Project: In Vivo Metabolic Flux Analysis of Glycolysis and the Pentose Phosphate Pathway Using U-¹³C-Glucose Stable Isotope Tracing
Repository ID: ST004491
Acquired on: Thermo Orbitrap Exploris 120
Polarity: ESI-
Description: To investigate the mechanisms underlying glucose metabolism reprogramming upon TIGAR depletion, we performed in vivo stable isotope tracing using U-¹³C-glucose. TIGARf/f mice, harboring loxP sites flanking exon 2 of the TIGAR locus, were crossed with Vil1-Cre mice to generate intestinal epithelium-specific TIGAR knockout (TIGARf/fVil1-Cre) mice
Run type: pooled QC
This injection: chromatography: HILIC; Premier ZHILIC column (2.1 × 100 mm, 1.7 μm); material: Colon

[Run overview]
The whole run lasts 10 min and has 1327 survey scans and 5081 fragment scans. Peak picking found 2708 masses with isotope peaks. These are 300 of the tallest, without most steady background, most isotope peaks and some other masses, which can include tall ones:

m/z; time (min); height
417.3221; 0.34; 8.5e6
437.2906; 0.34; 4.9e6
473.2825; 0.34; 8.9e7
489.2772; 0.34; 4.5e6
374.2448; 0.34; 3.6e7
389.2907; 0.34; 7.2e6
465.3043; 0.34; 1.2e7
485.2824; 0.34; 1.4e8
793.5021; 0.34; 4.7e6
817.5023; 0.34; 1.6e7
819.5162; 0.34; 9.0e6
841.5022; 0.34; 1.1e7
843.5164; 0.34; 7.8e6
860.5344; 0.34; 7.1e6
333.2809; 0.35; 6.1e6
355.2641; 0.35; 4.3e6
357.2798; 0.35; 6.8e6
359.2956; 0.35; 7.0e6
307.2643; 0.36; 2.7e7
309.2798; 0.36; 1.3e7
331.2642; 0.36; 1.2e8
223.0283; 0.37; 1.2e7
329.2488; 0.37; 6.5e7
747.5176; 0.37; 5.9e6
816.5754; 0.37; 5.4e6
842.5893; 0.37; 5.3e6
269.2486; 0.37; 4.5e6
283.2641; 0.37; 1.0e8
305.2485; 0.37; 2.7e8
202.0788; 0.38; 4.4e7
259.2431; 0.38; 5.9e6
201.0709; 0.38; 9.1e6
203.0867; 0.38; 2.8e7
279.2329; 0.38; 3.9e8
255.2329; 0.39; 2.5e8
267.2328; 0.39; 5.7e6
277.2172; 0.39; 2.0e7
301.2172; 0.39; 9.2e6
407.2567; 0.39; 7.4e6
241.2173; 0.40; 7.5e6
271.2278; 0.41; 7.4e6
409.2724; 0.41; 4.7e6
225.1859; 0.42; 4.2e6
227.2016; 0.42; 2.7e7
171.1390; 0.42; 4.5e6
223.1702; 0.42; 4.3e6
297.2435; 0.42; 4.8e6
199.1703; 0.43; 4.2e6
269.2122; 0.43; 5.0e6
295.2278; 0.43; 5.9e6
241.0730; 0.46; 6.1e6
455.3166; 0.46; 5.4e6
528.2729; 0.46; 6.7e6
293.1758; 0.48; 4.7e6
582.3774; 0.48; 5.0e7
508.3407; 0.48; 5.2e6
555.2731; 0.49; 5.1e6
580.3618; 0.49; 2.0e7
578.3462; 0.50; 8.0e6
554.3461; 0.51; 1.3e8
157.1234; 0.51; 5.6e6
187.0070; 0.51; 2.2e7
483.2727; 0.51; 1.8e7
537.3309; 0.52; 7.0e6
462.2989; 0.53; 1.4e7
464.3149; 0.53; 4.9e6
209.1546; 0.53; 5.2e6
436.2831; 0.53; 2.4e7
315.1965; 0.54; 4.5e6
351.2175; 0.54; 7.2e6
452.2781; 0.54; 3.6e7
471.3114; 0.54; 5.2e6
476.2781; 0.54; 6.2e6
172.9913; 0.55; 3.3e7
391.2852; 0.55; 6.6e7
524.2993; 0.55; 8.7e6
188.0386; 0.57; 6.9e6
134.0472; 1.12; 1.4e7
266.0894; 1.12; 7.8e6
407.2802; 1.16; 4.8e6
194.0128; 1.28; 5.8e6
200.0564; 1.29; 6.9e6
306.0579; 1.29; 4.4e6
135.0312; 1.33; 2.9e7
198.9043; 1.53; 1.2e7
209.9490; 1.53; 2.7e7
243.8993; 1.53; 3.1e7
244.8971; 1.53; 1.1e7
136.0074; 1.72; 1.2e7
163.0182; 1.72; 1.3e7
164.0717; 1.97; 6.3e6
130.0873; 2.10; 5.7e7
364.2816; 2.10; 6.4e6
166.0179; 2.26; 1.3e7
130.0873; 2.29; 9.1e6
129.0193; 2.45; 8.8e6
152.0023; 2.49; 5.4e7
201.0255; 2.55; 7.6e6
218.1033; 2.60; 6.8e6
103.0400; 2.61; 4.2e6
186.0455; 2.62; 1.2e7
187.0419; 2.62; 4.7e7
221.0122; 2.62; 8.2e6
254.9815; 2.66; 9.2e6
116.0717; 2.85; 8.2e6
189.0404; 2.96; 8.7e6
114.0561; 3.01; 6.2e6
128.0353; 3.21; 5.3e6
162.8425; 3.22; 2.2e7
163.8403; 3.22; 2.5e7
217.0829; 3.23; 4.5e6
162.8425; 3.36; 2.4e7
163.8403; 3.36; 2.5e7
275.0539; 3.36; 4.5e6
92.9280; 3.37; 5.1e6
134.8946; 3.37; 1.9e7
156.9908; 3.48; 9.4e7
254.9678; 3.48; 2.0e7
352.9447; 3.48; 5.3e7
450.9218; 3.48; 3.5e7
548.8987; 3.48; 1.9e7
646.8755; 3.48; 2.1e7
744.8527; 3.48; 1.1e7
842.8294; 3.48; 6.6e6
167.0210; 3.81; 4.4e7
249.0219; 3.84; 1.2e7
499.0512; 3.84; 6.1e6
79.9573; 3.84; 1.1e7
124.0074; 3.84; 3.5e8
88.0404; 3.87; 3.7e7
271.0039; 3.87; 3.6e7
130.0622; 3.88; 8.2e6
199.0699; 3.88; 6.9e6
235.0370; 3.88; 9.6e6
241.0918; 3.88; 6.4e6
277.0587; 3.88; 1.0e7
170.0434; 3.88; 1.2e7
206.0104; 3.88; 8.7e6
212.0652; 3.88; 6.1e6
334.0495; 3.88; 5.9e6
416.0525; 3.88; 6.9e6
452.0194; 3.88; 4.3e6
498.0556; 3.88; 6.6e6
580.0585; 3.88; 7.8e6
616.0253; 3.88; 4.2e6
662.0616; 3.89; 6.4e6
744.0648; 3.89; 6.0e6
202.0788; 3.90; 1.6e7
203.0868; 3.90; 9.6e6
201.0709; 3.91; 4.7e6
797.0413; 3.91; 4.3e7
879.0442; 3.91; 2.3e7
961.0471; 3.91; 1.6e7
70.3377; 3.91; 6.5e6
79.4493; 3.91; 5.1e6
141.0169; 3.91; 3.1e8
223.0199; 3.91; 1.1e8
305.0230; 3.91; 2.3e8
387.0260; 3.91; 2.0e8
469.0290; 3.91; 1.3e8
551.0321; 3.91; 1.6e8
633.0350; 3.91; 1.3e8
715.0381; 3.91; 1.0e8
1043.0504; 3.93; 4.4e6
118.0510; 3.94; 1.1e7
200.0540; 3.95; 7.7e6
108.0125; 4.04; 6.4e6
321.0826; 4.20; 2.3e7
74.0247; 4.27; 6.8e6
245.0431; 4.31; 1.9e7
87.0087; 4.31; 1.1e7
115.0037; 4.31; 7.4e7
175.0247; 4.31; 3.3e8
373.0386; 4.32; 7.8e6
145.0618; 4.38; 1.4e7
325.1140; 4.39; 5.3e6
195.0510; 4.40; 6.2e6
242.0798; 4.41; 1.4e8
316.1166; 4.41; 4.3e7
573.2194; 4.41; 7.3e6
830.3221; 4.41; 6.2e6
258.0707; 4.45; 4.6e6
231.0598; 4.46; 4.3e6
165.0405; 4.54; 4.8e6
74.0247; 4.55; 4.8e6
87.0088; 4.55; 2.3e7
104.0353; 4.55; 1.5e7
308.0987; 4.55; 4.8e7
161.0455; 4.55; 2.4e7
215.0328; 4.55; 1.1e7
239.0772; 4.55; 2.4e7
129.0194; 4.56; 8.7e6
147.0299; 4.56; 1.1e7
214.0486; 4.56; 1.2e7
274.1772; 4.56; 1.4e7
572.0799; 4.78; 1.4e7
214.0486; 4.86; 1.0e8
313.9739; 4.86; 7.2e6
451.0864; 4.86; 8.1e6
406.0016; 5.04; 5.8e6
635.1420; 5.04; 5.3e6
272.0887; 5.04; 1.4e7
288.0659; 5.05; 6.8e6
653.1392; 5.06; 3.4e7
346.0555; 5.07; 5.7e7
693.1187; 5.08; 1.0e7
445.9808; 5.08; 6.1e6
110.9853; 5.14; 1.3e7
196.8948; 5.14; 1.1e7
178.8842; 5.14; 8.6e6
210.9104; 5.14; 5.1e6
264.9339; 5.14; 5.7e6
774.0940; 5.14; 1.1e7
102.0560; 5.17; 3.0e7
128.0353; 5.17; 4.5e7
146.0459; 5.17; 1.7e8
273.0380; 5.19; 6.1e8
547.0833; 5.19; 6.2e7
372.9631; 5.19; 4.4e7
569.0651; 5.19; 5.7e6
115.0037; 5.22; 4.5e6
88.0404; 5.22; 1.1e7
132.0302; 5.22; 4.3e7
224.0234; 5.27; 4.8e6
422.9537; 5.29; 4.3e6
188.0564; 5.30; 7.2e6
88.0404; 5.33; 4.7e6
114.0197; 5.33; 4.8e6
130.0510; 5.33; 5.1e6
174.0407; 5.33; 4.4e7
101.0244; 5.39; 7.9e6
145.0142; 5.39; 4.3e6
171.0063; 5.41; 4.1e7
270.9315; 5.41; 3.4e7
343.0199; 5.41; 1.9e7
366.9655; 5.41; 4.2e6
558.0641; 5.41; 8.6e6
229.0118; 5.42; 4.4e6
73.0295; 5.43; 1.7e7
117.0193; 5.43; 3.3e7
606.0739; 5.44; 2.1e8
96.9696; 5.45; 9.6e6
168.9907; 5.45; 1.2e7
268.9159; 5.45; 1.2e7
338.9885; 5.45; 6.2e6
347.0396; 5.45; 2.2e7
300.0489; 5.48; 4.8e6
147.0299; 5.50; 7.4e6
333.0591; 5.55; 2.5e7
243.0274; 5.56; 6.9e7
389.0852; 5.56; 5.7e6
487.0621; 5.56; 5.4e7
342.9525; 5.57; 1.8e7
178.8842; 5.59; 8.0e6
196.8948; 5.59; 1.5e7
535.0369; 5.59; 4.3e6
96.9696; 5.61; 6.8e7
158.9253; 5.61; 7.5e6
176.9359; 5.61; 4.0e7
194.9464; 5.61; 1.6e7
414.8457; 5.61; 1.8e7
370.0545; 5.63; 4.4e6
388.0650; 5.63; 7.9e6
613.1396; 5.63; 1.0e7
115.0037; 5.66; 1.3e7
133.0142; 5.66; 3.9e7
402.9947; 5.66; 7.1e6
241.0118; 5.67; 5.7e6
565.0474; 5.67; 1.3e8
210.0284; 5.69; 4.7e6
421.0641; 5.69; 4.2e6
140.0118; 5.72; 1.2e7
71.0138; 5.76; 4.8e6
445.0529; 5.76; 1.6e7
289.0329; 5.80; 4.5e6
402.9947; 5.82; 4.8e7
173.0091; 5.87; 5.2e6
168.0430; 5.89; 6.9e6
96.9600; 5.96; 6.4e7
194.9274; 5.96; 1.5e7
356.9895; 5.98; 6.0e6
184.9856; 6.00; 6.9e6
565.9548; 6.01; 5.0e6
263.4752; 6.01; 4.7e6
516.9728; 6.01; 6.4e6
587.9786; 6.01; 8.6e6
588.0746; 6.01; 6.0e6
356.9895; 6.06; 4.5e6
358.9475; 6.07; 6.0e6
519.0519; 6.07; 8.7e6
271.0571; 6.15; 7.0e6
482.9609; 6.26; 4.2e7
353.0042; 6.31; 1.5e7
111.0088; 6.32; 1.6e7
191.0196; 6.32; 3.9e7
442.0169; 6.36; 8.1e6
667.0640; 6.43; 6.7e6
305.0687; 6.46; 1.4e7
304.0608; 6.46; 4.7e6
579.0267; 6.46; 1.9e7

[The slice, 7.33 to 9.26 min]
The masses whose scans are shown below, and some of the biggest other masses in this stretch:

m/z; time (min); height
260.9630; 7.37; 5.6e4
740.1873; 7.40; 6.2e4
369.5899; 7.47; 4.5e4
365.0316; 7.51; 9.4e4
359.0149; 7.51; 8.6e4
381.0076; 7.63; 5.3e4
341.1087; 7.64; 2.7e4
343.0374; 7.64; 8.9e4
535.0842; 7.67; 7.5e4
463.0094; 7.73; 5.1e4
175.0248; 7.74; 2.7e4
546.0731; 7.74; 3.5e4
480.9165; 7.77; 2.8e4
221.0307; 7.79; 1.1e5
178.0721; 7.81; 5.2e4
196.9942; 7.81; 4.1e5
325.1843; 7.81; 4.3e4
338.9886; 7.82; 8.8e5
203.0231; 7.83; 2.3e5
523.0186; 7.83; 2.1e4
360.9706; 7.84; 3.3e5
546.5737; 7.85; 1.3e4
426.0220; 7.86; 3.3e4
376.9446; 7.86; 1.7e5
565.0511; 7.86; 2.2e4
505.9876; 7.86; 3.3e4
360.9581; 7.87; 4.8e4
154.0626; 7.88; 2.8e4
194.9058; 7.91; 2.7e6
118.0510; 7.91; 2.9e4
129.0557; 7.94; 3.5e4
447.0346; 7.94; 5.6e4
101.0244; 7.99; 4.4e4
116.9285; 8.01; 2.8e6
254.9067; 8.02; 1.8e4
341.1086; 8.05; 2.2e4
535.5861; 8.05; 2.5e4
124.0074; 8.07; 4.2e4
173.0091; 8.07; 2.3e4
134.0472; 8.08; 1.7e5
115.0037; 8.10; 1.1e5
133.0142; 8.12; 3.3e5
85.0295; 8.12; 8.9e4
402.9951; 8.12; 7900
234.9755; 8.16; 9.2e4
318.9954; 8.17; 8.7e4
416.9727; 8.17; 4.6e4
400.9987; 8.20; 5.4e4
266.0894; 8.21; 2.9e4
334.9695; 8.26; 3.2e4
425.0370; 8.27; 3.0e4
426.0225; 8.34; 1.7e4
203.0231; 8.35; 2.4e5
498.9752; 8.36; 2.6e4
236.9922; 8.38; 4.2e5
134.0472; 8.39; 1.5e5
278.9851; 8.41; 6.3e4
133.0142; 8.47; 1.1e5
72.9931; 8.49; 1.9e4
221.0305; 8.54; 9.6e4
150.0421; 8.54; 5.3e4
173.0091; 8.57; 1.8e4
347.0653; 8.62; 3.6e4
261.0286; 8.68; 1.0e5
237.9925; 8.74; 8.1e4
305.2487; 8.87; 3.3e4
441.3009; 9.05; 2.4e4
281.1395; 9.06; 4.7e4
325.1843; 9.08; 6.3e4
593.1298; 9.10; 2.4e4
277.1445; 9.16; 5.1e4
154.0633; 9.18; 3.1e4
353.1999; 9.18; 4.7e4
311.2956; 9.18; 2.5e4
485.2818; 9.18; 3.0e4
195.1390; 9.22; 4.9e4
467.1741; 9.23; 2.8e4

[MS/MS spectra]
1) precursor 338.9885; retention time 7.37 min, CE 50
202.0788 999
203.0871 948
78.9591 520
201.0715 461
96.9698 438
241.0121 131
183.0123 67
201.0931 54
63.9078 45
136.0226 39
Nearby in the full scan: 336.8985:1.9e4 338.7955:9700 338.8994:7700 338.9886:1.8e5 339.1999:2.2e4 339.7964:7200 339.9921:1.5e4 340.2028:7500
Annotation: Best ion formula, uncertain: C6H13O12P2-. Some main peaks are unassigned, so the spectrum may be mixed.

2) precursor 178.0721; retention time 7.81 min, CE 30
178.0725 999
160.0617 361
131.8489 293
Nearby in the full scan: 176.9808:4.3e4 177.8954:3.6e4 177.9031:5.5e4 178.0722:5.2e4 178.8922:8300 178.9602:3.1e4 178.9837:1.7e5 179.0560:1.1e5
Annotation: Likely formula C6H13NO5 ([M-H]-, ion C6H12NO5-). This scan alone may not settle the call. The spectrum may be mixed.
Annotated peaks:
- 160.0617 C6H10NO4- (loss of H2O)
- 178.0725 C6H12NO5- (precursor)

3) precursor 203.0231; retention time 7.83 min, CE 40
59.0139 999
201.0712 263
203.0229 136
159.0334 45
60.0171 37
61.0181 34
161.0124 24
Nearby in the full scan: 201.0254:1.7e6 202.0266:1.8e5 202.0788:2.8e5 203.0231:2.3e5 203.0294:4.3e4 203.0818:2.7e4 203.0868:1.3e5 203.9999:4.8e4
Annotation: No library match. Tentative formulas, best first: C6H8N2O4P-, score 0.17; C4H11O7S-, score 0.11. Low-mass fragments fit 59.0139 C2H3O2-.

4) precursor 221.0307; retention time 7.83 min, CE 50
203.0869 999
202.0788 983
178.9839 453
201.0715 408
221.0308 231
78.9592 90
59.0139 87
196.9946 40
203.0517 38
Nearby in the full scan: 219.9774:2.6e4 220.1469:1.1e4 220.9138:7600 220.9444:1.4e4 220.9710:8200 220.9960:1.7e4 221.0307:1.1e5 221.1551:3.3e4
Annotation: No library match. No confident formula. Neutral losses: C3H6 to 178.9839. Low-mass fragments fit 59.0139 C2H3O2-.

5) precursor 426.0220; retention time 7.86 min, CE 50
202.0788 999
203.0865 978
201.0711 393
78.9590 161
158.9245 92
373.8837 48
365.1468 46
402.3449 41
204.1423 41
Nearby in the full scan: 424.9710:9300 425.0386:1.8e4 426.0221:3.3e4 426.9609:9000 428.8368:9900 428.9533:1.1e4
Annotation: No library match. Tentative formulas, best first: C17H18BrClN3O3-, score 0.25.

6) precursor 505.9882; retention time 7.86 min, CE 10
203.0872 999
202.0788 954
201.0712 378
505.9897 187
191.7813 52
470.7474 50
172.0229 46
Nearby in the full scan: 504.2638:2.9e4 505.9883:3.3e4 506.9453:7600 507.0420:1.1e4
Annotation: Probably not a sample metabolite as such: copper adduct ion, CuC13H18N3O12Cl-.

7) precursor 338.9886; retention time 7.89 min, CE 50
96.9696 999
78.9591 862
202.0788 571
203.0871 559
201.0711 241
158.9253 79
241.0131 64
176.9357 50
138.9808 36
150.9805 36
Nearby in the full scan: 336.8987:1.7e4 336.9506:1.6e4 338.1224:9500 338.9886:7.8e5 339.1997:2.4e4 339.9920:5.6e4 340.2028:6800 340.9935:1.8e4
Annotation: Best ion formula, uncertain: C6H13O12P2-.
Annotated peaks:
- 78.9591 O3P-
- 96.9696 H2O4P-
Chance of each structure for C6H14O12P2 [M-H]-:
- 1,6-di-O-phosphono-fructose, O=C(COP(=O)(O)O)C(O)C(O)C(O)COP(=O)(O)O, p=45%
- something else, p=55%

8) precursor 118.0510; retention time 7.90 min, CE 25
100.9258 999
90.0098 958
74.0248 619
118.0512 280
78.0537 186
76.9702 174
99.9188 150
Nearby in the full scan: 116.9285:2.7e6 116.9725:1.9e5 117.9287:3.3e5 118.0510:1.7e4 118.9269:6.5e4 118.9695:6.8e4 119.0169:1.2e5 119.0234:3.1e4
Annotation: Composition C4H8NO3-; not identified further. The spectrum may be mixed.

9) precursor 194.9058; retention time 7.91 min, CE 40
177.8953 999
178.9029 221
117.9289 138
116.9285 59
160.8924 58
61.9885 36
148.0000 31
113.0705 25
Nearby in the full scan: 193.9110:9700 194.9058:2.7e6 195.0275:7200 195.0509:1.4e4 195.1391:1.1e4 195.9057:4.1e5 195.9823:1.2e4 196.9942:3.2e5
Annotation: Reads as inorganic or metal-containing ion.

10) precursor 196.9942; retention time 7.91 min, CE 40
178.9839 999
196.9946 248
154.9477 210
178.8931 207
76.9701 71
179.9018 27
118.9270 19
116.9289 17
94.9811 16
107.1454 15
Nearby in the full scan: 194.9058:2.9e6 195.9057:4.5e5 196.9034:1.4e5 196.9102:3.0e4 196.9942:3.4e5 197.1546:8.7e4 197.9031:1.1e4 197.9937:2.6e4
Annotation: Reads as inorganic or metal-containing ion.

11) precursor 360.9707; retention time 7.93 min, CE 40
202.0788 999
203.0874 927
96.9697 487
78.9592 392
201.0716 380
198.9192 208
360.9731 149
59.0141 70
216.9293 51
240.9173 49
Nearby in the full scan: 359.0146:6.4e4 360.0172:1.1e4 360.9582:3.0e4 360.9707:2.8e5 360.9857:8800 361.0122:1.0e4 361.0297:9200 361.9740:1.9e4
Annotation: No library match. No confident formula. Neutral losses: C6H10O5 to 198.9192. Low-mass fragments fit 59.0141 C2H3O2-.

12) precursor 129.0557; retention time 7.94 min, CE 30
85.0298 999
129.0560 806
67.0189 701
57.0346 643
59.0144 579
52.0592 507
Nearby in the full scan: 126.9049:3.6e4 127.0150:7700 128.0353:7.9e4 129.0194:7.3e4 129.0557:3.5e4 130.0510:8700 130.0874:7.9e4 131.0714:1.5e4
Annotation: Composition C6H9O3-; not identified further.
Annotated peaks:
- 57.0346 C3H5O- (loss of C3H4O2)
- 59.0144 C2H3O2- (loss of C4H6O)
- 67.0189 C4H3O- (loss of C2H6O2)
- 85.0298 C4H5O2- (loss of C2H4O)
- 129.0560 C6H9O3- (precursor)

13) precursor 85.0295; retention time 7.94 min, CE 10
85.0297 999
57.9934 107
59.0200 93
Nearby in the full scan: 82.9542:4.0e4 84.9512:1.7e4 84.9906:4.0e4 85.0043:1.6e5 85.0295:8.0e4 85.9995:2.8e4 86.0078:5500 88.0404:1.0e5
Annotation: Best ion formula, uncertain: C4H5O2-. Possibly formed in the source. The spectrum may be mixed.

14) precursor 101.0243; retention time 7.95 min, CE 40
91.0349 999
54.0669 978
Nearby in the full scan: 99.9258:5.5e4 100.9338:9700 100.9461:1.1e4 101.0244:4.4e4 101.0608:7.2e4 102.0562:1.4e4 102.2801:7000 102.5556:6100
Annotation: Best ion formula, uncertain: C4H5O3-. Possibly formed in the source. The spectrum may be mixed.

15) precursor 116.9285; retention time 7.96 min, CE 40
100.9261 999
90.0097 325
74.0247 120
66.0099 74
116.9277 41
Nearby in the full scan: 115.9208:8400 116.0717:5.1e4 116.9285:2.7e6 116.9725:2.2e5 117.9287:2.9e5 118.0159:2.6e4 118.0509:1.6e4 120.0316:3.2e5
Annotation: Reads as inorganic or metal-containing ion. This scan alone may not settle the call.

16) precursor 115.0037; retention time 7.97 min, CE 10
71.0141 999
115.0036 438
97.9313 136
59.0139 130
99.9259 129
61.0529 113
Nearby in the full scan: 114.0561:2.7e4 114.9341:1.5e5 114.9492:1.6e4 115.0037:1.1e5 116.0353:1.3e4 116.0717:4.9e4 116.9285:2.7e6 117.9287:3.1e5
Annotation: Likely formula C4H4O4 ([M-H]-, ion C4H3O4-).
Annotated peaks:
- 59.0139 C2H3O2- (loss of C2O2)
- 71.0141 C3H3O2- (loss of CO2)
- 115.0036 C4H3O4- (precursor)
Chance of each structure for C4H4O4 [M-H]-:
- Fumaric acid, O=C(O)C=CC(=O)O, p=33%
- something else, p=67%

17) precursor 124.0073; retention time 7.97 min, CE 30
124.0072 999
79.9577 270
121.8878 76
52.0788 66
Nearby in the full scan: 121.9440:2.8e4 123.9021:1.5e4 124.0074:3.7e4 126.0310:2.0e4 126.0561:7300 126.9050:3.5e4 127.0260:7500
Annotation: Likely formula C2H7NO3S ([M-H]-, ion C2H6NO3S-).
Chance of each structure for C2H7NO3S [M-H]-:
- Taurine, NCCS(=O)(=O)O, p=48%
- dimethylsulfamic acid, CN(C)S(=O)(=O)O, p=3%
- something else, p=49%

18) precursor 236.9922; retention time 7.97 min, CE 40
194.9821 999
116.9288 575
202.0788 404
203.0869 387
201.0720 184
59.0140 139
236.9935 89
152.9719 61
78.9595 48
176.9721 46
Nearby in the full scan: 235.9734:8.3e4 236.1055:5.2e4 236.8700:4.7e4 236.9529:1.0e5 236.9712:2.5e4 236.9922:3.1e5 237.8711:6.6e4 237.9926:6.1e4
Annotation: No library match. No confident formula. Neutral losses: C2H2O to 194.9821. Low-mass fragments fit 59.0140 C2H3O2-.

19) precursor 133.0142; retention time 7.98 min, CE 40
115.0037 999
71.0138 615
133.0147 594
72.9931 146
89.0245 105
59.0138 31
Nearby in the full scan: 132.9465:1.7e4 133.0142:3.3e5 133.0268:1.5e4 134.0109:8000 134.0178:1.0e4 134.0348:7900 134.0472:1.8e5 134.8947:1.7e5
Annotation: Composition C4H5O5-; not identified further. Likely class: Hydroxy acids and derivatives.
Annotated peaks:
- 71.0138 C3H3O2- (loss of CH2O3)
- 72.9931 C2HO3- (loss of C2H4O2)
- 89.0245 C3H5O3- (loss of CO2)
- 115.0037 C4H3O4- (loss of H2O)
- 133.0147 C4H5O5- (precursor)

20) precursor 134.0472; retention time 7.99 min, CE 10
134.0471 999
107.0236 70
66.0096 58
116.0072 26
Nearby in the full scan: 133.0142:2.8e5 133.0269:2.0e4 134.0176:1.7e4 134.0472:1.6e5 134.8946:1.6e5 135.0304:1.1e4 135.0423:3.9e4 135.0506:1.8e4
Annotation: Composition C5H4N5-; not identified further.

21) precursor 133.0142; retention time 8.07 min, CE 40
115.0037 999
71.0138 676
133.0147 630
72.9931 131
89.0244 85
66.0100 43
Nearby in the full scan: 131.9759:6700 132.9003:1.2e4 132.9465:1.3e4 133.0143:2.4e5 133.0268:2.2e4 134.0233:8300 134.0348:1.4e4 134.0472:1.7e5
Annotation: Composition C4H5O5-; not identified further. Likely class: Hydroxy acids and derivatives.
Annotated peaks:
- 71.0138 C3H3O2- (loss of CH2O3)
- 72.9931 C2HO3- (loss of C2H4O2)
- 89.0244 C3H5O3- (loss of CO2)
- 115.0037 C4H3O4- (loss of H2O)
- 133.0147 C4H5O5- (precursor)

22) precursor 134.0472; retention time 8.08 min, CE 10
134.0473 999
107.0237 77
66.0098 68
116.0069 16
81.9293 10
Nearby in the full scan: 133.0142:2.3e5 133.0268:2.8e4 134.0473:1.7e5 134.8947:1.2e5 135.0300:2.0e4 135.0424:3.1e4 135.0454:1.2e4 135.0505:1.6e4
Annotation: Composition C5H4N5-; not identified further.

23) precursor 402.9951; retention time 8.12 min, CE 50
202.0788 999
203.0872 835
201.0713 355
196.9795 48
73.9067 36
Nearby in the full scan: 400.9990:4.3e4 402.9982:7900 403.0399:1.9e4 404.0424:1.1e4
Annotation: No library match. Tentative formulas, best first: C16H17BrClO5-, score 0.29. The spectrum may be mixed.

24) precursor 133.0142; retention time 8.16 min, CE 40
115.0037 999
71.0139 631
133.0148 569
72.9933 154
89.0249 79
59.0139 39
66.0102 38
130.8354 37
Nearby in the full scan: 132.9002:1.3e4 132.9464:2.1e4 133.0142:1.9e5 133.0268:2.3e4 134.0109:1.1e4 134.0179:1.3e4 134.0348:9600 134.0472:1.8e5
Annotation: Composition C4H5O5-; not identified further. Likely class: Hydroxy acids and derivatives.
Annotated peaks:
- 71.0139 C3H3O2- (loss of CH2O3)
- 72.9933 C2HO3- (loss of C2H4O2)
- 89.0249 C3H5O3- (loss of CO2)
- 115.0037 C4H3O4- (loss of H2O)
- 133.0148 C4H5O5- (precursor)

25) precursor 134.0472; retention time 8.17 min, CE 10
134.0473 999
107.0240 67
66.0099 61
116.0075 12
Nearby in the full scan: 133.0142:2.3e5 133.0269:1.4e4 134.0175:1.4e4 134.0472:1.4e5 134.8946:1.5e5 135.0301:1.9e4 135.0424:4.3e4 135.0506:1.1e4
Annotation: Composition C5H4N5-; not identified further.

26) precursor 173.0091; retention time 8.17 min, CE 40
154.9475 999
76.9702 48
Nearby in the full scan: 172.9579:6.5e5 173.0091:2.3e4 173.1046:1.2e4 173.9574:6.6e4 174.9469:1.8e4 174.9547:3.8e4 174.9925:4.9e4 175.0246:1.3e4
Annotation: Composition C6H5O6-; not identified further. Another ion of the same compound would help confirm this. Some main peaks are unassigned, so the spectrum may be mixed. The spectrum may be mixed.

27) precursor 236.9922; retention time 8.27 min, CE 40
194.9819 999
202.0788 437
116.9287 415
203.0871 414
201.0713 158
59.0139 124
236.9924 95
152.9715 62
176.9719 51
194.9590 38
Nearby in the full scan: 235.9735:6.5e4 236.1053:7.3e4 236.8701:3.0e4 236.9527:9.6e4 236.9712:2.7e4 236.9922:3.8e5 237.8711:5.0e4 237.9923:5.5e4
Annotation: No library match. No confident formula. Neutral losses: C2H2O to 194.9819. Low-mass fragments fit 59.0139 C2H3O2-.

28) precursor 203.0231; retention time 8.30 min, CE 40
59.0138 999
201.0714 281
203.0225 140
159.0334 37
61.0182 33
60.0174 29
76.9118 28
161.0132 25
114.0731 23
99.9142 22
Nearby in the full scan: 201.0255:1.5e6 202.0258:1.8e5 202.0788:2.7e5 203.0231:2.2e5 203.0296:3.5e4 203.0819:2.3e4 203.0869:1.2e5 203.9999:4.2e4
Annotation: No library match. Tentative formulas, best first: C4H11O7S-, score 0.15. Low-mass fragments fit 59.0138 C2H3O2-.

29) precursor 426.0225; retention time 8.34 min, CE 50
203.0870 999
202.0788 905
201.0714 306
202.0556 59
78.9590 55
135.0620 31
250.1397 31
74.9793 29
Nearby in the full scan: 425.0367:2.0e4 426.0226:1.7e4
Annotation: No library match. Tentative formulas, best first: C17H18BrClN3O3-, score 0.38.

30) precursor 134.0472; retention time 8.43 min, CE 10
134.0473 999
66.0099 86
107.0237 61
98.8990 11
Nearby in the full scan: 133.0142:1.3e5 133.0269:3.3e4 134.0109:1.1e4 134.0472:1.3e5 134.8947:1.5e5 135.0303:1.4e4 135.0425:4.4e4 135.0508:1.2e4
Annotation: Composition C5H4N5-; not identified further.

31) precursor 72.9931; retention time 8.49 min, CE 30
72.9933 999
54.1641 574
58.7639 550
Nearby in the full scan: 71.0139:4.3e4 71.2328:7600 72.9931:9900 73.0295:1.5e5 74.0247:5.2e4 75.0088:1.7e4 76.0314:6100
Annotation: Composition C2HO3-; not identified further. Another ion of the same compound would help confirm this. The spectrum may be mixed.

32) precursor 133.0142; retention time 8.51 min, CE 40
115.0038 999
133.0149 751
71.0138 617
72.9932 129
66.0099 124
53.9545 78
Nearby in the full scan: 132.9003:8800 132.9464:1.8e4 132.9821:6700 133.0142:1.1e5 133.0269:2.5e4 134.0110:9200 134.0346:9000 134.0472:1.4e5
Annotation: Composition C4H5O5-; not identified further.
Annotated peaks:
- 71.0138 C3H3O2- (loss of CH2O3)
- 72.9932 C2HO3- (loss of C2H4O2)
- 115.0038 C4H3O4- (loss of H2O)
- 133.0149 C4H5O5- (precursor)

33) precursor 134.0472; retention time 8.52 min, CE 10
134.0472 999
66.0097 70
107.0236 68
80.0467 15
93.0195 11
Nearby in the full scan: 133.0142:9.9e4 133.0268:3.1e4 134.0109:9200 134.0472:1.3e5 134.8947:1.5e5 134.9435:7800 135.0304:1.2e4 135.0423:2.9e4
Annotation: Composition C5H4N5-; not identified further.

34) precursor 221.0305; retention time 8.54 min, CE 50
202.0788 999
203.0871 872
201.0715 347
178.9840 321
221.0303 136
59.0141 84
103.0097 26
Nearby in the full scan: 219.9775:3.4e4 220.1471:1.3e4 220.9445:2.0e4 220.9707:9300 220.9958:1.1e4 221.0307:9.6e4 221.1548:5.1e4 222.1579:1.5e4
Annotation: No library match. No confident formula. Neutral losses: C3H6 to 178.9840. Low-mass fragments fit 59.0141 C2H3O2-. The spectrum may be mixed.

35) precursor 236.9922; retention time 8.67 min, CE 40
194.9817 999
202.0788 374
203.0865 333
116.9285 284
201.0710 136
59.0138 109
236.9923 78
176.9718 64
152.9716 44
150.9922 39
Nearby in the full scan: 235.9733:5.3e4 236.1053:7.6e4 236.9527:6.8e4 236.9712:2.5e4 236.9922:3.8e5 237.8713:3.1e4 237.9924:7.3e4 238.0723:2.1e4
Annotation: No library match. No confident formula. Neutral losses: C2H2O to 194.9817. Low-mass fragments fit 59.0138 C2H3O2-.

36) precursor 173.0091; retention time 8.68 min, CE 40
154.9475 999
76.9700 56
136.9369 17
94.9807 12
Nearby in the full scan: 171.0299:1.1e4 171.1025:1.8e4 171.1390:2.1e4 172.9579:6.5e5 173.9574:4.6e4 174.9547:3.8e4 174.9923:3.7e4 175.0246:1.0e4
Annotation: Best ion formula, uncertain: C6H5O6-. Another ion of the same compound would help confirm this. Some main peaks are unassigned, so the spectrum may be mixed. The spectrum may be mixed.

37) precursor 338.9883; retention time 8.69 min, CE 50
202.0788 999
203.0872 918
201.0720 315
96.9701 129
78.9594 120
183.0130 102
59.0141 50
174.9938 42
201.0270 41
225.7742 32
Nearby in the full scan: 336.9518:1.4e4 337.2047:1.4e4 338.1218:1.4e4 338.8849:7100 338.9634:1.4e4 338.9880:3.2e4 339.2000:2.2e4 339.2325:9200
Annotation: Best ion formula, uncertain: C6H13O12P2-. Some main peaks are unassigned, so the spectrum may be mixed. The spectrum may be mixed.

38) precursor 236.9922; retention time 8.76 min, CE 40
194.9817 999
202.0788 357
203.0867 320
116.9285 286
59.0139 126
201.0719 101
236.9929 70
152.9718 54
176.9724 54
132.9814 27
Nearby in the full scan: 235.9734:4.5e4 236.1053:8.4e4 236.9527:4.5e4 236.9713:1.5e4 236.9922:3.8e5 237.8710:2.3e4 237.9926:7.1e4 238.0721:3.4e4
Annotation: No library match. No confident formula. Neutral losses: C2H2O to 194.9817. Low-mass fragments fit 59.0139 C2H3O2-.

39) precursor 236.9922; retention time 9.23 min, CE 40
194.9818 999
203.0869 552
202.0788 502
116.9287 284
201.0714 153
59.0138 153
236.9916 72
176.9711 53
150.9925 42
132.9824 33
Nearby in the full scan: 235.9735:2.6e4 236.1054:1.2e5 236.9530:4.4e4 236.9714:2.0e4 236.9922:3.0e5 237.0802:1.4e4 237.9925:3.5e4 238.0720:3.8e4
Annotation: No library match. No confident formula. Neutral losses: C2H2O to 194.9818. Low-mass fragments fit 59.0138 C2H3O2-.

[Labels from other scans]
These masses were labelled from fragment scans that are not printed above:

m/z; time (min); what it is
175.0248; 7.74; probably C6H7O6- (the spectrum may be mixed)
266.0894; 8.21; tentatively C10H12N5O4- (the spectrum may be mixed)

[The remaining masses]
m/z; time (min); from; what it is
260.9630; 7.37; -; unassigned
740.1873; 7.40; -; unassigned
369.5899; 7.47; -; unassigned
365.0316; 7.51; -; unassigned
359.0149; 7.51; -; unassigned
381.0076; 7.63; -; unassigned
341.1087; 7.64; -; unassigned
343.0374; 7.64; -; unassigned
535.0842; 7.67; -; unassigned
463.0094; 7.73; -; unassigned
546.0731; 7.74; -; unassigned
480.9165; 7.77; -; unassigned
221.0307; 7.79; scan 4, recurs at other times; unassigned (perhaps background, or a peak's tail)
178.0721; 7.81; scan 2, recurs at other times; probably C6H13NO5 [M-H]- (the spectrum may be mixed) (perhaps background, or a peak's tail)
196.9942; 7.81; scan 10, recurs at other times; probably an inorganic or metal-containing ion (perhaps background, or a peak's tail)
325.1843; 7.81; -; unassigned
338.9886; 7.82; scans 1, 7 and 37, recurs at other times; tentatively C6H13O12P2- (the spectrum may be mixed) (perhaps background, or a peak's tail)
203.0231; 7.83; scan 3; unassigned
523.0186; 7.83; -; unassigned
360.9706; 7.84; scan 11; unassigned
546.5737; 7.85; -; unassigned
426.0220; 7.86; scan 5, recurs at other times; unassigned (perhaps background, or a peak's tail)
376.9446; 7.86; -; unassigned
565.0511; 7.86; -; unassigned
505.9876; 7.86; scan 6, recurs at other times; probably a copper adduct ion (perhaps background, or a peak's tail)
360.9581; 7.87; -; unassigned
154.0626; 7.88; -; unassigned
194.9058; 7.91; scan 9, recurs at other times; probably an inorganic or metal-containing ion (perhaps background, or a peak's tail)
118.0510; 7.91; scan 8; probably C4H8NO3- (the spectrum may be mixed)
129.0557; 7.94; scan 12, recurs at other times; C6H9O3- (perhaps background, or a peak's tail)
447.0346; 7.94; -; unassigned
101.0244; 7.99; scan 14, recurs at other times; tentatively C4H5O3- (the spectrum may be mixed) (perhaps background, or a peak's tail)
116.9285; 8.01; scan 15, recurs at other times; probably an inorganic or metal-containing ion (perhaps background, or a peak's tail)
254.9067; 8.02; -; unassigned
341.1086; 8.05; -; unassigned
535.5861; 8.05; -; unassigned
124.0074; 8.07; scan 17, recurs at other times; probably C2H7NO3S [M-H]- (perhaps background, or a peak's tail)
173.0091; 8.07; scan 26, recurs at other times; probably C6H5O6- (the spectrum may be mixed) (perhaps background, or a peak's tail)
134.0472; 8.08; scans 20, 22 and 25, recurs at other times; C5H4N5- (perhaps background, or a peak's tail)
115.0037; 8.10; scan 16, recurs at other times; probably C4H4O4 [M-H]- (perhaps background, or a peak's tail)
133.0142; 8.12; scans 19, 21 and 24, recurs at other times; C4H5O5- (perhaps background, or a peak's tail)
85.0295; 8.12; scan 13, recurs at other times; tentatively C4H5O2- (the spectrum may be mixed) (perhaps background, or a peak's tail)
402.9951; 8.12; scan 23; unassigned
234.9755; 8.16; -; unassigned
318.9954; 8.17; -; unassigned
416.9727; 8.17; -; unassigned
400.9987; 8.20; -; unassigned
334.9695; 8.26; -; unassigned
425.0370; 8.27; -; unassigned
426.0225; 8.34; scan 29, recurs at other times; unassigned (perhaps background, or a peak's tail)
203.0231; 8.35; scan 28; unassigned
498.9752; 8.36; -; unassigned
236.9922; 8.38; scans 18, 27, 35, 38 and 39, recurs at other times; unassigned (perhaps background, or a peak's tail)
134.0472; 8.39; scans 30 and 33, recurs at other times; C5H4N5- (perhaps background, or a peak's tail)
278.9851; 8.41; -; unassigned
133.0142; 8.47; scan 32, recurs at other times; C4H5O5- (perhaps background, or a peak's tail)
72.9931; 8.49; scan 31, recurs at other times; probably C2HO3- (the spectrum may be mixed) (perhaps background, or a peak's tail)
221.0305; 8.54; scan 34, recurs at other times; unassigned (perhaps background, or a peak's tail)
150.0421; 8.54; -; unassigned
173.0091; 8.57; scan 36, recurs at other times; tentatively C6H5O6- (the spectrum may be mixed) (perhaps background, or a peak's tail)
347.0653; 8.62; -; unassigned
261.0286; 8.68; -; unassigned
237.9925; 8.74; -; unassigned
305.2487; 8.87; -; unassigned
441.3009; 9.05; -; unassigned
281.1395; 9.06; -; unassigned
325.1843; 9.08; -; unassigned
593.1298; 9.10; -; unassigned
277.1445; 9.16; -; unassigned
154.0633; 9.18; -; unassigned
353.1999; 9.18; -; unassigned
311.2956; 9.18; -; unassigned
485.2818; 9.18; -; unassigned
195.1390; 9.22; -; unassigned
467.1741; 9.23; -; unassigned